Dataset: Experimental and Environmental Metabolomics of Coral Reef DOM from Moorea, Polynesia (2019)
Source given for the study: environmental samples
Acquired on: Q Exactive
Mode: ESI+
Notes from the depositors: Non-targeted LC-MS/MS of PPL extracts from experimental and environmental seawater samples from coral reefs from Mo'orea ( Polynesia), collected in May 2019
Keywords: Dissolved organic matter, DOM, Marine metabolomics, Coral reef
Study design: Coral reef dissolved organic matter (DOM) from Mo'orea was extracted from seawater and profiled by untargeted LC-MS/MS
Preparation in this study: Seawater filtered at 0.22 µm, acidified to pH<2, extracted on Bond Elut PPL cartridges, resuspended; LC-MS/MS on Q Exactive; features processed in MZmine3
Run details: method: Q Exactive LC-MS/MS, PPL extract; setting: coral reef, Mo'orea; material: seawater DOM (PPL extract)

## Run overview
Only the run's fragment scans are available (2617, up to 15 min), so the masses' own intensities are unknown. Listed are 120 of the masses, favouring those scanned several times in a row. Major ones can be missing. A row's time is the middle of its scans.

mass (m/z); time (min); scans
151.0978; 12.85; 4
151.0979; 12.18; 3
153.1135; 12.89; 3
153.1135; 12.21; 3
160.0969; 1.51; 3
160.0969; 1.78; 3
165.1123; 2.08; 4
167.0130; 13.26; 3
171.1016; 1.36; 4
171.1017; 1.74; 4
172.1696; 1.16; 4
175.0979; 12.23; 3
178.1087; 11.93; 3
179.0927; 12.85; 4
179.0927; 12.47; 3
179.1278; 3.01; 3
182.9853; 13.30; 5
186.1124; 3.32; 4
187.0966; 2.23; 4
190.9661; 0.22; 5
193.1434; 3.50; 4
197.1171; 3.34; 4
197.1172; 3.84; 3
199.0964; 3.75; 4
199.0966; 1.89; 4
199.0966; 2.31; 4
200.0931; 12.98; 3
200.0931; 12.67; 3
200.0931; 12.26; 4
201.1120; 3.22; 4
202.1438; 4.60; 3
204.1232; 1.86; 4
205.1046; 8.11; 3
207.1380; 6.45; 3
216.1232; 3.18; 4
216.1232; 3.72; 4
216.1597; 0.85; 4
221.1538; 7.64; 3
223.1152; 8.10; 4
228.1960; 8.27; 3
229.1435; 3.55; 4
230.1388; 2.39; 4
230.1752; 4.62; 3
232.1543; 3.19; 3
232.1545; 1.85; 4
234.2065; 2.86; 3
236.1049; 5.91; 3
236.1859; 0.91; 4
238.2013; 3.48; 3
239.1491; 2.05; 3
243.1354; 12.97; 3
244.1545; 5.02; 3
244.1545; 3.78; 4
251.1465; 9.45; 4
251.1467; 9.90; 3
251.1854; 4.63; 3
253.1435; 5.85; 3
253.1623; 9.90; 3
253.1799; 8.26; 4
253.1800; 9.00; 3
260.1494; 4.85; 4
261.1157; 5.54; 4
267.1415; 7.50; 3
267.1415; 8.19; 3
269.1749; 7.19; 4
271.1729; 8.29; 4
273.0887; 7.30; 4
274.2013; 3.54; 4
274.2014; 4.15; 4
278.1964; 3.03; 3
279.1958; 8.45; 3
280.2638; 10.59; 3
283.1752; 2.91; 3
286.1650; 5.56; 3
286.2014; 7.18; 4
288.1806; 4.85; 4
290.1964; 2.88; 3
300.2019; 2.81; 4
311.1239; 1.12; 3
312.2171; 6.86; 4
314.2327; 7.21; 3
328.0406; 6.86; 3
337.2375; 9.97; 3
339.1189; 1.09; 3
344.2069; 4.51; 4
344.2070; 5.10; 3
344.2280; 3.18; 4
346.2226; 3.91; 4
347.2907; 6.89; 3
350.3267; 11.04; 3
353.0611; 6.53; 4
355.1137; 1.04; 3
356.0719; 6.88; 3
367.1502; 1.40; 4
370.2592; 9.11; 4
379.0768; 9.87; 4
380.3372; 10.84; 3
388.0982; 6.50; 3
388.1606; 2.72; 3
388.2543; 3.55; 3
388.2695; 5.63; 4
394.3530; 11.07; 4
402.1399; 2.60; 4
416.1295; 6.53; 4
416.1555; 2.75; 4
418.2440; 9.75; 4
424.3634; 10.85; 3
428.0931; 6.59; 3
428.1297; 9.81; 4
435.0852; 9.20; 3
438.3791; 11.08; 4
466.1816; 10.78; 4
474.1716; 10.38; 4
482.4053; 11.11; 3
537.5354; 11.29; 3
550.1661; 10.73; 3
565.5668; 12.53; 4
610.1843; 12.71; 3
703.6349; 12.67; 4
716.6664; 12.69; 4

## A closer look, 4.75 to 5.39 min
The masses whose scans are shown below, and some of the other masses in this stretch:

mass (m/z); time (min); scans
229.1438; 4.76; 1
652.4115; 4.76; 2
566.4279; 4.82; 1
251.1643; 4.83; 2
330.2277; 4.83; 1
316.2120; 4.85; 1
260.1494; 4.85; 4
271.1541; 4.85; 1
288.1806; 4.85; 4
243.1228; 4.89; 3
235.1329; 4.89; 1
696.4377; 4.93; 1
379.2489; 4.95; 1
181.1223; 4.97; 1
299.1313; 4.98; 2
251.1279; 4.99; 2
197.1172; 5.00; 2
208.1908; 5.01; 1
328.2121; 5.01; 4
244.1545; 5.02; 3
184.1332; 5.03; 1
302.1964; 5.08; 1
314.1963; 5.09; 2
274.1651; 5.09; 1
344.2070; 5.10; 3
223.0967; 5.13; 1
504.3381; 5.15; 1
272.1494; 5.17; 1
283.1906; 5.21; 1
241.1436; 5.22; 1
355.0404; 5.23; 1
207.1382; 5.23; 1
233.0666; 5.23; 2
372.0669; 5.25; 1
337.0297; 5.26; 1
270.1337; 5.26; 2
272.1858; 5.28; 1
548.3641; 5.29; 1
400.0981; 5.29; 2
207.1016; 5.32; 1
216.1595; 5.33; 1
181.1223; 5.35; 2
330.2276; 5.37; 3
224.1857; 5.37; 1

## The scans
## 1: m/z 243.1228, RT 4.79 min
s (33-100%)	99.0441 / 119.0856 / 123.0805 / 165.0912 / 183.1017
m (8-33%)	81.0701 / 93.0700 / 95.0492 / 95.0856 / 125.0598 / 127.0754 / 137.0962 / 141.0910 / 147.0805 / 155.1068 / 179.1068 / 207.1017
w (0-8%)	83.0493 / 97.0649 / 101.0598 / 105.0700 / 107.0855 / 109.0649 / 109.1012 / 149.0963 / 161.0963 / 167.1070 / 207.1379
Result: Likely formula C12H18O5 ([M+H]+, ion C12H19O5+).
Peaks:
  81.0701 = C6H9+ (C6H10O5 lost)
  93.0700 = C7H9+ (C5H10O5 lost)
  95.0492 = C6H7O+ (C6H12O4 lost)
  95.0856 = C7H11+ (C5H8O5 lost)
  97.0649 = C6H9O+ (C6H10O4 lost)
  99.0441 = C5H7O2+ (C7H12O3 lost)
  101.0598 = C5H9O2+ (C7H10O3 lost)
  105.0700 = C8H9+ (C4H10O5 lost)
  107.0855 = C8H11+ (C4H8O5 lost)
  109.0649 = C7H9O+ (C5H10O4 lost)
  109.1012 = C8H13+ (C4H6O5 lost)
  119.0856 = C9H11+ (C3H8O5 lost)
  125.0598 = C7H9O2+ (C5H10O3 lost)
  127.0754 = C7H11O2+ (C5H8O3 lost)
  137.0962 = C9H13O+ (C3H6O4 lost)
  141.0910 = C8H13O2+ (C4H6O3 lost)
  147.0805 = C10H11O+
  155.1068 = C9H15O2+ (C3H4O3 lost)
  161.0963 = C11H13O+
  165.0912 = C10H13O2+ (C2H6O3 lost)
  167.1070 = C10H15O2+ (C2H4O3 lost)
  179.1068 = C11H15O2+ (CH2O2 + H2O lost)
  183.1017 = C10H15O3+ (C2H4O2 lost)
  207.1017 = C12H15O3+ (2 H2O lost)

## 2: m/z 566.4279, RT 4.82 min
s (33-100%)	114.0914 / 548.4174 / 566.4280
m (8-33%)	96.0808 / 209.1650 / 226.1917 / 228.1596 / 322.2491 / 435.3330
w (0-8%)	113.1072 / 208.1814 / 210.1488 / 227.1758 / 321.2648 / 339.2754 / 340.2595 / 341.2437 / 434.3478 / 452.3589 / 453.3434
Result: Tentatively O=C1CCCCCNC(=O)CCCCCNC(=O)CCCCCNC(=O)CCCCCNC(=O)CCCCCN1 (C30H55N5O5, [M+H]+).
Structure candidates for C30H55N5O5 [M+H]+, most likely first:
  O=C1CCCCCNC(=O)CCCCCNC(=O)CCCCCNC(=O)CCCCCNC(=O)CCCCCN1 (58%)
  not listed (42%)
Peaks:
  96.0808 = C6H10N+
  113.1072 = C6H13N2+
  114.0914 = C6H12NO+
  208.1814 = C12H22N3+
  209.1650 = C12H21N2O+
  226.1917 = C12H24N3O+
  227.1758 = C12H23N2O2+
  228.1596 = C12H22NO3+
  322.2491 = C18H32N3O2+
  339.2754 = C18H35N4O2+
  340.2595 = C18H34N3O3+
  341.2437 = C18H33N2O4+
  435.3330 = C24H43N4O3+ (C6H13NO2 lost)
  452.3589 = C24H46N5O3+ (C6H10O2 lost)
  453.3434 = C24H45N4O4+ (C6H11NO lost)
  548.4174 = C30H54N5O4+ (H2O lost)
  566.4280 = C30H56N5O5+ precursor

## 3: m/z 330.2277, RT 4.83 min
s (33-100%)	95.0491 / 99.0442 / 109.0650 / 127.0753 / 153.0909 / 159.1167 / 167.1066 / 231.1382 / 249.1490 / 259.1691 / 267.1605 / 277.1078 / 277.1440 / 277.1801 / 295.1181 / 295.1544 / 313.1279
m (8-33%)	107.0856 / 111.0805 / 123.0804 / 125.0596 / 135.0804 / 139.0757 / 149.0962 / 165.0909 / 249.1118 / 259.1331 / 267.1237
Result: Likely formula C17H28O5 ([M+NH4]+, ion C17H32NO5+).
Peaks:
  95.0491 = C6H7O+
  99.0442 = C5H7O2+
  107.0856 = C8H11+
  109.0650 = C7H9O+
  111.0805 = C7H11O+
  125.0596 = C7H9O2+
  127.0753 = C7H11O2+
  135.0804 = C9H11O+
  139.0757 = C8H11O2+ (C9H21NO3 lost)
  153.0909 = C9H13O2+ (C8H19NO3 lost)
  159.1167 = C12H15+
  165.0909 = C10H13O2+
  167.1066 = C10H15O2+ (C7H17NO3 lost)
  231.1382 = C15H19O2+
  249.1490 = C15H21O3+
  259.1691 = C17H23O2+
  277.1801 = C17H25O3+ (2 H2O + NH3 lost)

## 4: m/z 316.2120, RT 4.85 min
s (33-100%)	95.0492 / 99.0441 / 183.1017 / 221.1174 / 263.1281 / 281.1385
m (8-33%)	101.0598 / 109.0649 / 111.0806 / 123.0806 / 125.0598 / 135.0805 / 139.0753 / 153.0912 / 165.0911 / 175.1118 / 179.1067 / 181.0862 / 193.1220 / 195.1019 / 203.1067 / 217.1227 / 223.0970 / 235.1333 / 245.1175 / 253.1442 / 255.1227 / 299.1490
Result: Ion formula probably C16H30NO5+. A better scan would help confirm this.
Structure candidates for C16H26O5 [M+NH4]+, most likely first:
  Artemether, COC1OC2OC3(C)CCC4C(C)CCC(C1C)C24OO3 (17%)
  not listed (83%)
Peaks:
  95.0492 = C6H7O+
  99.0441 = C5H7O2+
  101.0598 = C5H9O2+
  109.0649 = C7H9O+
  111.0806 = C7H11O+
  125.0598 = C7H9O2+ (C9H21NO3 lost)
  135.0805 = C9H11O+
  139.0753 = C8H11O2+ (C8H19NO3 lost)
  153.0912 = C9H13O2+ (C7H17NO3 lost)
  165.0911 = C10H13O2+
  183.1017 = C10H15O3+ (C6H15NO2 lost)
  203.1067 = C13H15O2+
  217.1227 = C14H17O2+
  221.1174 = C13H17O3+
  235.1333 = C14H19O3+
  253.1442 = C14H21O4+

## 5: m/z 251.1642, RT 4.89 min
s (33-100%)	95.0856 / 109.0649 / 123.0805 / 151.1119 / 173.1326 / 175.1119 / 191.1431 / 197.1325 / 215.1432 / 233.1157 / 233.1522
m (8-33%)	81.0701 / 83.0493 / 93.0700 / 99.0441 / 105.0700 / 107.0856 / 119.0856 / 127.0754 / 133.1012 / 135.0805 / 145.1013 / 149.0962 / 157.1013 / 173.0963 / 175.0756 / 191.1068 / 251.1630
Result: Likely formula C15H22O3 ([M+H]+, ion C15H23O3+).
Peaks:
  81.0701 = C6H9+ (C9H14O3 lost)
  83.0493 = C5H7O+ (C10H16O2 lost)
  93.0700 = C7H9+ (C8H14O3 lost)
  95.0856 = C7H11+ (C8H12O3 lost)
  99.0441 = C5H7O2+ (C10H16O lost)
  105.0700 = C8H9+ (C7H14O3 lost)
  107.0856 = C8H11+ (C7H12O3 lost)
  109.0649 = C7H9O+ (C8H14O2 lost)
  119.0856 = C9H11+ (C6H12O3 lost)
  127.0754 = C7H11O2+ (C8H12O lost)
  135.0805 = C9H11O+ (C6H12O2 lost)
  145.1013 = C11H13+ (C4H10O3 lost)
  151.1119 = C10H15O+ (C5H8O2 lost)
  157.1013 = C12H13+
  173.0963 = C12H13O+
  173.1326 = C13H17+ (C2H6O3 lost)
  175.1119 = C12H15O+ (C3H8O2 lost)
  191.1068 = C12H15O2+ (C3H8O lost)
  191.1431 = C13H19O+ (C2H4O2 lost)
  197.1325 = C15H17+ (3 H2O lost)
  215.1432 = C15H19O+ (2 H2O lost)
  251.1630 = C15H23O3+ precursor

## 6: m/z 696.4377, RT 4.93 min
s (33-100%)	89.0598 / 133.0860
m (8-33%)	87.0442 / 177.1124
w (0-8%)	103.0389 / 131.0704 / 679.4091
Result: Likely HO-PEG15-OH, OCCOCCOCCOCCOCCOCCOCCOCCOCCOCCOCCOCCOCCOCCOCCO (C30H62O16, [M+NH4]+). Class: Organooxygen compounds.
Structure candidates for C30H62O16 [M+NH4]+, most likely first:
  HO-PEG15-OH, OCCOCCOCCOCCOCCOCCOCCOCCOCCOCCOCCOCCOCCOCCOCCO (89%)
  not listed (11%)
Peaks:
  87.0442 = C4H7O2+
  89.0598 = C4H9O2+ from *CCOCCO
  131.0704 = C6H11O3+
  177.1124 = C8H17O4+ from *CCOCCOCCOCCO

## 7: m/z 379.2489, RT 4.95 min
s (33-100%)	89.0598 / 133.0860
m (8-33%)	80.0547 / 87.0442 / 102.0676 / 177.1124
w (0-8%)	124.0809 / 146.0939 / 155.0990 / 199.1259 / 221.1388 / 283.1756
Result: Ion formula probably C22H35O5+.
Peaks:
  87.0442 = C4H7O2+

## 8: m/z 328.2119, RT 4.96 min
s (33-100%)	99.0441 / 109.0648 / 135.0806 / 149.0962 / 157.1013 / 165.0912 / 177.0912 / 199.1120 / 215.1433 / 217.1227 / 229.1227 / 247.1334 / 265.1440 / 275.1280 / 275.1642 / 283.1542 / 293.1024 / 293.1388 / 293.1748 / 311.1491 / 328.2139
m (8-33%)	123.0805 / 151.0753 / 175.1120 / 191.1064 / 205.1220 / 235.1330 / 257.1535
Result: Ion formula probably C17H30NO5+.
Peaks:
  99.0441 = C5H7O2+
  109.0648 = C7H9O+
  135.0806 = C9H11O+ (C8H19NO4 lost)
  151.0753 = C9H11O2+ (C8H19NO3 lost)
  157.1013 = C12H13+
  165.0912 = C10H13O2+ (C7H17NO3 lost)
  175.1120 = C12H15O+
  177.0912 = C11H13O2+
  199.1120 = C14H15O+
  215.1433 = C15H19O+
  217.1227 = C14H17O2+
  229.1227 = C15H17O2+
  235.1330 = C14H19O3+
  247.1334 = C15H19O3+
  257.1535 = C17H21O2+
  265.1440 = C15H21O4+
  275.1642 = C17H23O3+ (2 H2O + NH3 lost)
  283.1542 = C15H23O5+ (C2H7N lost)
  293.1748 = C17H25O4+ (H2O + NH3 lost)
  328.2139 = C17H30NO5+ precursor

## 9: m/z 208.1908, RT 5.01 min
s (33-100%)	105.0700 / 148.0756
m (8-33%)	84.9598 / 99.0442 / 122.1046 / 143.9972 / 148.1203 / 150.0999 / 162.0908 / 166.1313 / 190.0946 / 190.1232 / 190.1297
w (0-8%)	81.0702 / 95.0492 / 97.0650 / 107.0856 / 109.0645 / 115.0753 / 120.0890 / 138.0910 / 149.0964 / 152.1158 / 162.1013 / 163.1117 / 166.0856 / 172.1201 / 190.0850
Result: Ion formula probably C10H26NO3+. The call may need more than this one scan. Some main peaks are unassigned, so the spectrum may be mixed.

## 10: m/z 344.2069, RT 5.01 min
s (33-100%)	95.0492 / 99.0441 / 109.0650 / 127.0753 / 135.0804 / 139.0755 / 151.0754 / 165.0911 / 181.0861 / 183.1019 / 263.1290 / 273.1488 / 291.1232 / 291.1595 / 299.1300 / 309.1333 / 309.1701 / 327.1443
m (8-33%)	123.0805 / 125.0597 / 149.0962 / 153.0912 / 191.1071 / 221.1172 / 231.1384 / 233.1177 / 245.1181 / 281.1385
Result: Likely formula C17H26O6 ([M+NH4]+, ion C17H30NO6+).
Peaks:
  95.0492 = C6H7O+
  99.0441 = C5H7O2+
  109.0650 = C7H9O+
  125.0597 = C7H9O2+
  127.0753 = C7H11O2+
  135.0804 = C9H11O+
  139.0755 = C8H11O2+
  151.0754 = C9H11O2+ (C8H19NO4 lost)
  153.0912 = C9H13O2+ (C8H17NO4 lost)
  165.0911 = C10H13O2+ (C7H17NO4 lost)
  181.0861 = C10H13O3+ (C7H17NO3 lost)
  183.1019 = C10H15O3+ (C7H15NO3 lost)
  231.1384 = C15H19O2+
  233.1177 = C14H17O3+
  245.1181 = C15H17O3+
  263.1290 = C15H19O4+
  273.1488 = C17H21O3+
  281.1385 = C15H21O5+
  291.1595 = C17H23O4+ (2 H2O + NH3 lost)
  309.1701 = C17H25O5+ (H2O + NH3 lost)

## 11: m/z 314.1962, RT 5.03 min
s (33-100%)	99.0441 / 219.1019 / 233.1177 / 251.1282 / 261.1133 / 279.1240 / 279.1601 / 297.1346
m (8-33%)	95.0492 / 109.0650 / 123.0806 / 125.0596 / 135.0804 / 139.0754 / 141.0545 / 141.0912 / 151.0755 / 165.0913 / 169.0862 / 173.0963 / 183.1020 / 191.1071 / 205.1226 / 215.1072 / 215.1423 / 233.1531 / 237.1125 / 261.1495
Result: Likely formula C16H24O5 ([M+NH4]+, ion C16H28NO5+).
Peaks:
  95.0492 = C6H7O+
  99.0441 = C5H7O2+
  109.0650 = C7H9O+
  125.0596 = C7H9O2+ (C9H19NO3 lost)
  135.0804 = C9H11O+ (C7H17NO4 lost)
  139.0754 = C8H11O2+ (C8H17NO3 lost)
  141.0545 = C7H9O3+ (C9H19NO2 lost)
  141.0912 = C8H13O2+ (C8H15NO3 lost)
  151.0755 = C9H11O2+ (C7H17NO3 lost)
  165.0913 = C10H13O2+ (C6H15NO3 lost)
  169.0862 = C9H13O3+ (C7H15NO2 lost)
  183.1020 = C10H15O3+ (C6H13NO2 lost)
  205.1226 = C13H17O2+
  215.1072 = C14H15O2+
  215.1423 = C15H19O+
  219.1019 = C13H15O3+
  233.1177 = C14H17O3+
  233.1531 = C15H21O2+
  237.1125 = C13H17O4+
  251.1282 = C14H19O4+
  261.1495 = C16H21O3+ (2 H2O + NH3 lost)
  279.1601 = C16H23O4+ (H2O + NH3 lost)

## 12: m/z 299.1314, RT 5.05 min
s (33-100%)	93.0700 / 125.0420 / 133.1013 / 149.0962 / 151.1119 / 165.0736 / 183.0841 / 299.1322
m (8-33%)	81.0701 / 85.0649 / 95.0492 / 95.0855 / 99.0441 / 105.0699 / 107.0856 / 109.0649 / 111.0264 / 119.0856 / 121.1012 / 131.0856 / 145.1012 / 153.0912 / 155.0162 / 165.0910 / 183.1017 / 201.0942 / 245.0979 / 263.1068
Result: The ion is C15H23O4S+.
Peaks:
  81.0701 = C6H9+
  85.0649 = C5H9O+
  93.0700 = C7H9+
  95.0492 = C6H7O+
  95.0855 = C7H11+
  99.0441 = C5H7O2+
  105.0699 = C8H9+ (C7H14O4S lost)
  107.0856 = C8H11+ (C7H12O4S lost)
  109.0649 = C7H9O+ (C8H14O3S lost)
  111.0264 = C6H7S+ (C9H16O4 lost)
  119.0856 = C9H11+ (C6H12O4S lost)
  125.0420 = C7H9S+ (C8H14O4 lost)
  131.0856 = C10H11+ (C5H12O4S lost)
  145.1012 = C11H13+ (C4H10O4S lost)
  151.1119 = C10H15O+ (C5H8O3S lost)
  153.0912 = C9H13O2+ (C6H10O2S lost)
  155.0162 = C7H7O2S+ (C8H16O2 lost)
  165.0736 = C10H13S+ (C5H10O4 lost)
  165.0910 = C10H13O2+ (C5H10O2S lost)
  183.0841 = C10H15OS+ (C5H8O3 lost)
  183.1017 = C10H15O3+ (C5H8OS lost)
  201.0942 = C10H17O2S+ (C5H6O2 lost)
  299.1322 = C15H23O4S+ precursor

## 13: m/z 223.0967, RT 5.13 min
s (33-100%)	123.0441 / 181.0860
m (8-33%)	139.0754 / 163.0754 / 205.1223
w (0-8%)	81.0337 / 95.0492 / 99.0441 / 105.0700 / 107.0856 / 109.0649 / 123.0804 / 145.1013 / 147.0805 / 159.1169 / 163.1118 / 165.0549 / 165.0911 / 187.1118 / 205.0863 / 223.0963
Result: The ion is C12H15O4+.
Peaks:
  81.0337 = C5H5O+ (C7H10O3 lost)
  99.0441 = C5H7O2+ (C7H8O2 lost)
  123.0441 = C7H7O2+ (C5H8O2 lost)
  139.0754 = C8H11O2+ (C4H4O2 lost)
  145.1013 = C11H13+ (CH2O4 lost)
  147.0805 = C10H11O+ (C2H4O3 lost)
  163.0754 = C10H11O2+ (C2H4O2 lost)
  165.0549 = C9H9O3+ (C3H6O lost)
  165.0911 = C10H13O2+ (C2H2O2 lost)
  181.0860 = C10H13O3+ (C2H2O lost)
  223.0963 = C12H15O4+ precursor

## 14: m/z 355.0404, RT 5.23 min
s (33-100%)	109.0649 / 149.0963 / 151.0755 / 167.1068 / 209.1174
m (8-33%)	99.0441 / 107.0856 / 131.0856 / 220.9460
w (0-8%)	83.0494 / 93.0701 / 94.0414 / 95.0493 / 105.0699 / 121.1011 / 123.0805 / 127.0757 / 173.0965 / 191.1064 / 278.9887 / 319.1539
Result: Small ions: 151.0755 C9H11O2+, 131.0856 C10H11+, 109.0649 C7H9O+, 107.0856 C8H11+, 99.0441 C5H7O2+, 95.0493 C6H7O+. Ranked ion formulas (unconfirmed): C13H16BrN4O3+ 0.12.

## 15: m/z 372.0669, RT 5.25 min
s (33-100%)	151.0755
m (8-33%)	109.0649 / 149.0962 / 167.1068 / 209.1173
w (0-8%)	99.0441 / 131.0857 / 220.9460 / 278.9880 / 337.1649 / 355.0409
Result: Ion formula probably C16H19ClNO5S+.
Peaks:
  109.0649 = C7H9O+
  151.0755 = C9H11O2+
  167.1068 = C10H15O2+
  209.1173 = C12H17O3+ (C4H2ClNO2S lost)

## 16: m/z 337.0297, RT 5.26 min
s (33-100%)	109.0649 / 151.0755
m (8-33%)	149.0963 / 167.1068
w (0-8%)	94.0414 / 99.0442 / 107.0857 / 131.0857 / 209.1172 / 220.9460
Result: Small ions: 109.0649 C7H9O+. Ranked ion formulas (unconfirmed): C13H14BrN4O2+ 0.44.

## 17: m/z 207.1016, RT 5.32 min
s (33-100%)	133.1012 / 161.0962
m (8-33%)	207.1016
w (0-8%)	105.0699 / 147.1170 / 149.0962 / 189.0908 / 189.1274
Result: The ion is C12H15O3+.
Peaks:
  105.0699 = C8H9+ (C4H6O3 lost)
  161.0962 = C11H13O+ (CH2O2 lost)
  189.0908 = C12H13O2+ (H2O lost)
  207.1016 = C12H15O3+ precursor

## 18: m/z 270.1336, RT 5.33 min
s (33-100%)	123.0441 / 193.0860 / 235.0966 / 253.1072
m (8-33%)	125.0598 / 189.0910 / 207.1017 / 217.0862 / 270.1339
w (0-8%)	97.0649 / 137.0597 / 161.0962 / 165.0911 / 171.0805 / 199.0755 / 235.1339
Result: Likely formula C13H16O5 ([M+NH4]+, ion C13H20NO5+).
Peaks:
  97.0649 = C6H9O+ (C7H11NO4 lost)
  123.0441 = C7H7O2+ (C6H13NO3 lost)
  125.0598 = C7H9O2+ (C6H11NO3 lost)
  137.0597 = C8H9O2+ (C5H11NO3 lost)
  189.0910 = C12H13O2+
  193.0860 = C11H13O3+ (C2H7NO2 lost)
  199.0755 = C13H11O2+
  207.1017 = C12H15O3+ (CH5NO2 lost)
  217.0862 = C13H13O3+ (2 H2O + NH3 lost)
  235.0966 = C13H15O4+ (H2O + NH3 lost)
  253.1072 = C13H17O5+ (NH3 lost)
  270.1339 = C13H20NO5+ precursor

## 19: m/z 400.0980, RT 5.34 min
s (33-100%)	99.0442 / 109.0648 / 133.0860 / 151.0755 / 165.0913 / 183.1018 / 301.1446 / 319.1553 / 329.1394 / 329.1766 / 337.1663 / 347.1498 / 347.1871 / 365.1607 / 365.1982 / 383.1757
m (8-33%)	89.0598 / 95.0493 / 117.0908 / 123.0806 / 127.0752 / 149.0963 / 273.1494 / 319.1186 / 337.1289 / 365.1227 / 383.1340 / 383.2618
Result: Small ions: 165.0913 C10H13O2+, 151.0755 C9H11O2+, 127.0752 C7H11O2+, 117.0908 C6H13O2+, 109.0648 C7H9O+, 99.0442 C5H7O2+, 95.0493 C6H7O+, 89.0598 C4H9O2+. Possible markers: 89.0598 (polyethylene glycol unit).

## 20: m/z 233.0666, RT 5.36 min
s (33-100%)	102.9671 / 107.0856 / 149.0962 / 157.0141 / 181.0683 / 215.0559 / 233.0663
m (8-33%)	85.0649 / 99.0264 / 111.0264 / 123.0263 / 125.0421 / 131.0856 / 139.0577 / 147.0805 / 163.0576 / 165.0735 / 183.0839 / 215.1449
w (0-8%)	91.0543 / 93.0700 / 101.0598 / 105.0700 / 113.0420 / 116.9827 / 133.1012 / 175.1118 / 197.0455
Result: Likely formula C10H16O2S2 ([M+H]+, ion C10H17O2S2+).
Peaks:
  85.0649 = C5H9O+ (C5H8OS2 lost)
  91.0543 = C7H7+
  93.0700 = C7H9+ (C3H8O2S2 lost)
  99.0264 = C5H7S+ (C5H10O2S lost)
  101.0598 = C5H9O2+ (C5H8S2 lost)
  102.9671 = C3H3S2+ (C7H14O2 lost)
  105.0700 = C8H9+
  107.0856 = C8H11+ (C2H6O2S2 lost)
  111.0264 = C6H7S+ (C4H10O2S lost)
  113.0420 = C6H9S+ (C4H8O2S lost)
  116.9827 = C4H5S2+ (C6H12O2 lost)
  123.0263 = C7H7S+
  125.0421 = C7H9S+ (C3H8O2S lost)
  131.0856 = C10H11+
  139.0577 = C8H11S+ (C2H6O2S lost)
  147.0805 = C10H11O+
  157.0141 = C7H9S2+ (C3H8O2 lost)
  163.0576 = C10H11S+
  165.0735 = C10H13S+
  181.0683 = C10H13OS+
  183.0839 = C10H15OS+ (H2OS lost)
  197.0455 = C10H13S2+ (2 H2O lost)
  215.0559 = C10H15OS2+ (H2O lost)
  233.0663 = C10H17O2S2+ precursor

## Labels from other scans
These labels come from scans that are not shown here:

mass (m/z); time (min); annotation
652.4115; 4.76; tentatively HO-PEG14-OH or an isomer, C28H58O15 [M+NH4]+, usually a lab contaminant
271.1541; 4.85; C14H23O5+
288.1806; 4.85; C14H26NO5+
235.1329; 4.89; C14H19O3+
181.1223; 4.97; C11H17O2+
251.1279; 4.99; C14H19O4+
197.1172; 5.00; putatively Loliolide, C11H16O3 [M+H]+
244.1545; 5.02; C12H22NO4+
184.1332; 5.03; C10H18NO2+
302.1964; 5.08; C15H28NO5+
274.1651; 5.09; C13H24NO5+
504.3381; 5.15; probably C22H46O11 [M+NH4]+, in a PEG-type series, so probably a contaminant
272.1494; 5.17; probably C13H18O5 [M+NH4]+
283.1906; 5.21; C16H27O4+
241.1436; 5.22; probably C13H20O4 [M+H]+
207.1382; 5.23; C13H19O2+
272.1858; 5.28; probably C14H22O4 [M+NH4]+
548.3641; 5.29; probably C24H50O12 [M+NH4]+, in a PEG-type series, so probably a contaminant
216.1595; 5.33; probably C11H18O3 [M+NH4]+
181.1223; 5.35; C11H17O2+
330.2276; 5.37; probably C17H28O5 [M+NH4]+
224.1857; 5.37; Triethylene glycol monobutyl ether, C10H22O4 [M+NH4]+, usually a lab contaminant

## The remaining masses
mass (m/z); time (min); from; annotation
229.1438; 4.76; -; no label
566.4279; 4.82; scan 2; tentatively O=C1CCCCCNC(=O)CCCCCNC(=O)CCCCCNC(=O)CCCCCNC(=O)CCCCCN1, C30H55N5O5 [M+H]+, usually a lab contaminant
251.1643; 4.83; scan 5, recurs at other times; probably C15H22O3 [M+H]+ (perhaps background, or a peak's tail)
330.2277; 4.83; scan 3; probably C17H28O5 [M+NH4]+
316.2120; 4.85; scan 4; tentatively C16H30NO5+
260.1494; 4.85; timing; probably [M+NH4]+ of the molecule that gives 243.1228 (C12H18O5)
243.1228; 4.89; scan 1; probably C12H18O5 [M+H]+
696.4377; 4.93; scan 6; likely HO-PEG15-OH, C30H62O16 [M+NH4]+, usually a lab contaminant
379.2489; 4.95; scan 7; tentatively C22H35O5+
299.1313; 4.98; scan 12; C15H23O4S+
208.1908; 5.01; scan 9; tentatively C10H26NO3+ (the spectrum may be mixed)
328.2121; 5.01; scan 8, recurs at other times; tentatively C17H30NO5+ (perhaps background, or a peak's tail)
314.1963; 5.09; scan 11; probably C16H24O5 [M+NH4]+
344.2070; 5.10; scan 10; probably C17H26O6 [M+NH4]+
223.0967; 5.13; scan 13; C12H15O4+
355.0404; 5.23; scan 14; no label
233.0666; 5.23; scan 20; probably C10H16O2S2 [M+H]+
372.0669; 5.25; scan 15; tentatively C16H19ClNO5S+
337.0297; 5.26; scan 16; no label
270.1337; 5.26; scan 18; probably C13H16O5 [M+NH4]+
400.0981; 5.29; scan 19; no label
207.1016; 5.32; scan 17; C12H15O3+

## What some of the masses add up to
- At 4.89 min, 2 masses probably come from one molecule, C12H18O5: 243.1228 [M+H]+ and 260.1494 [M+NH4]+.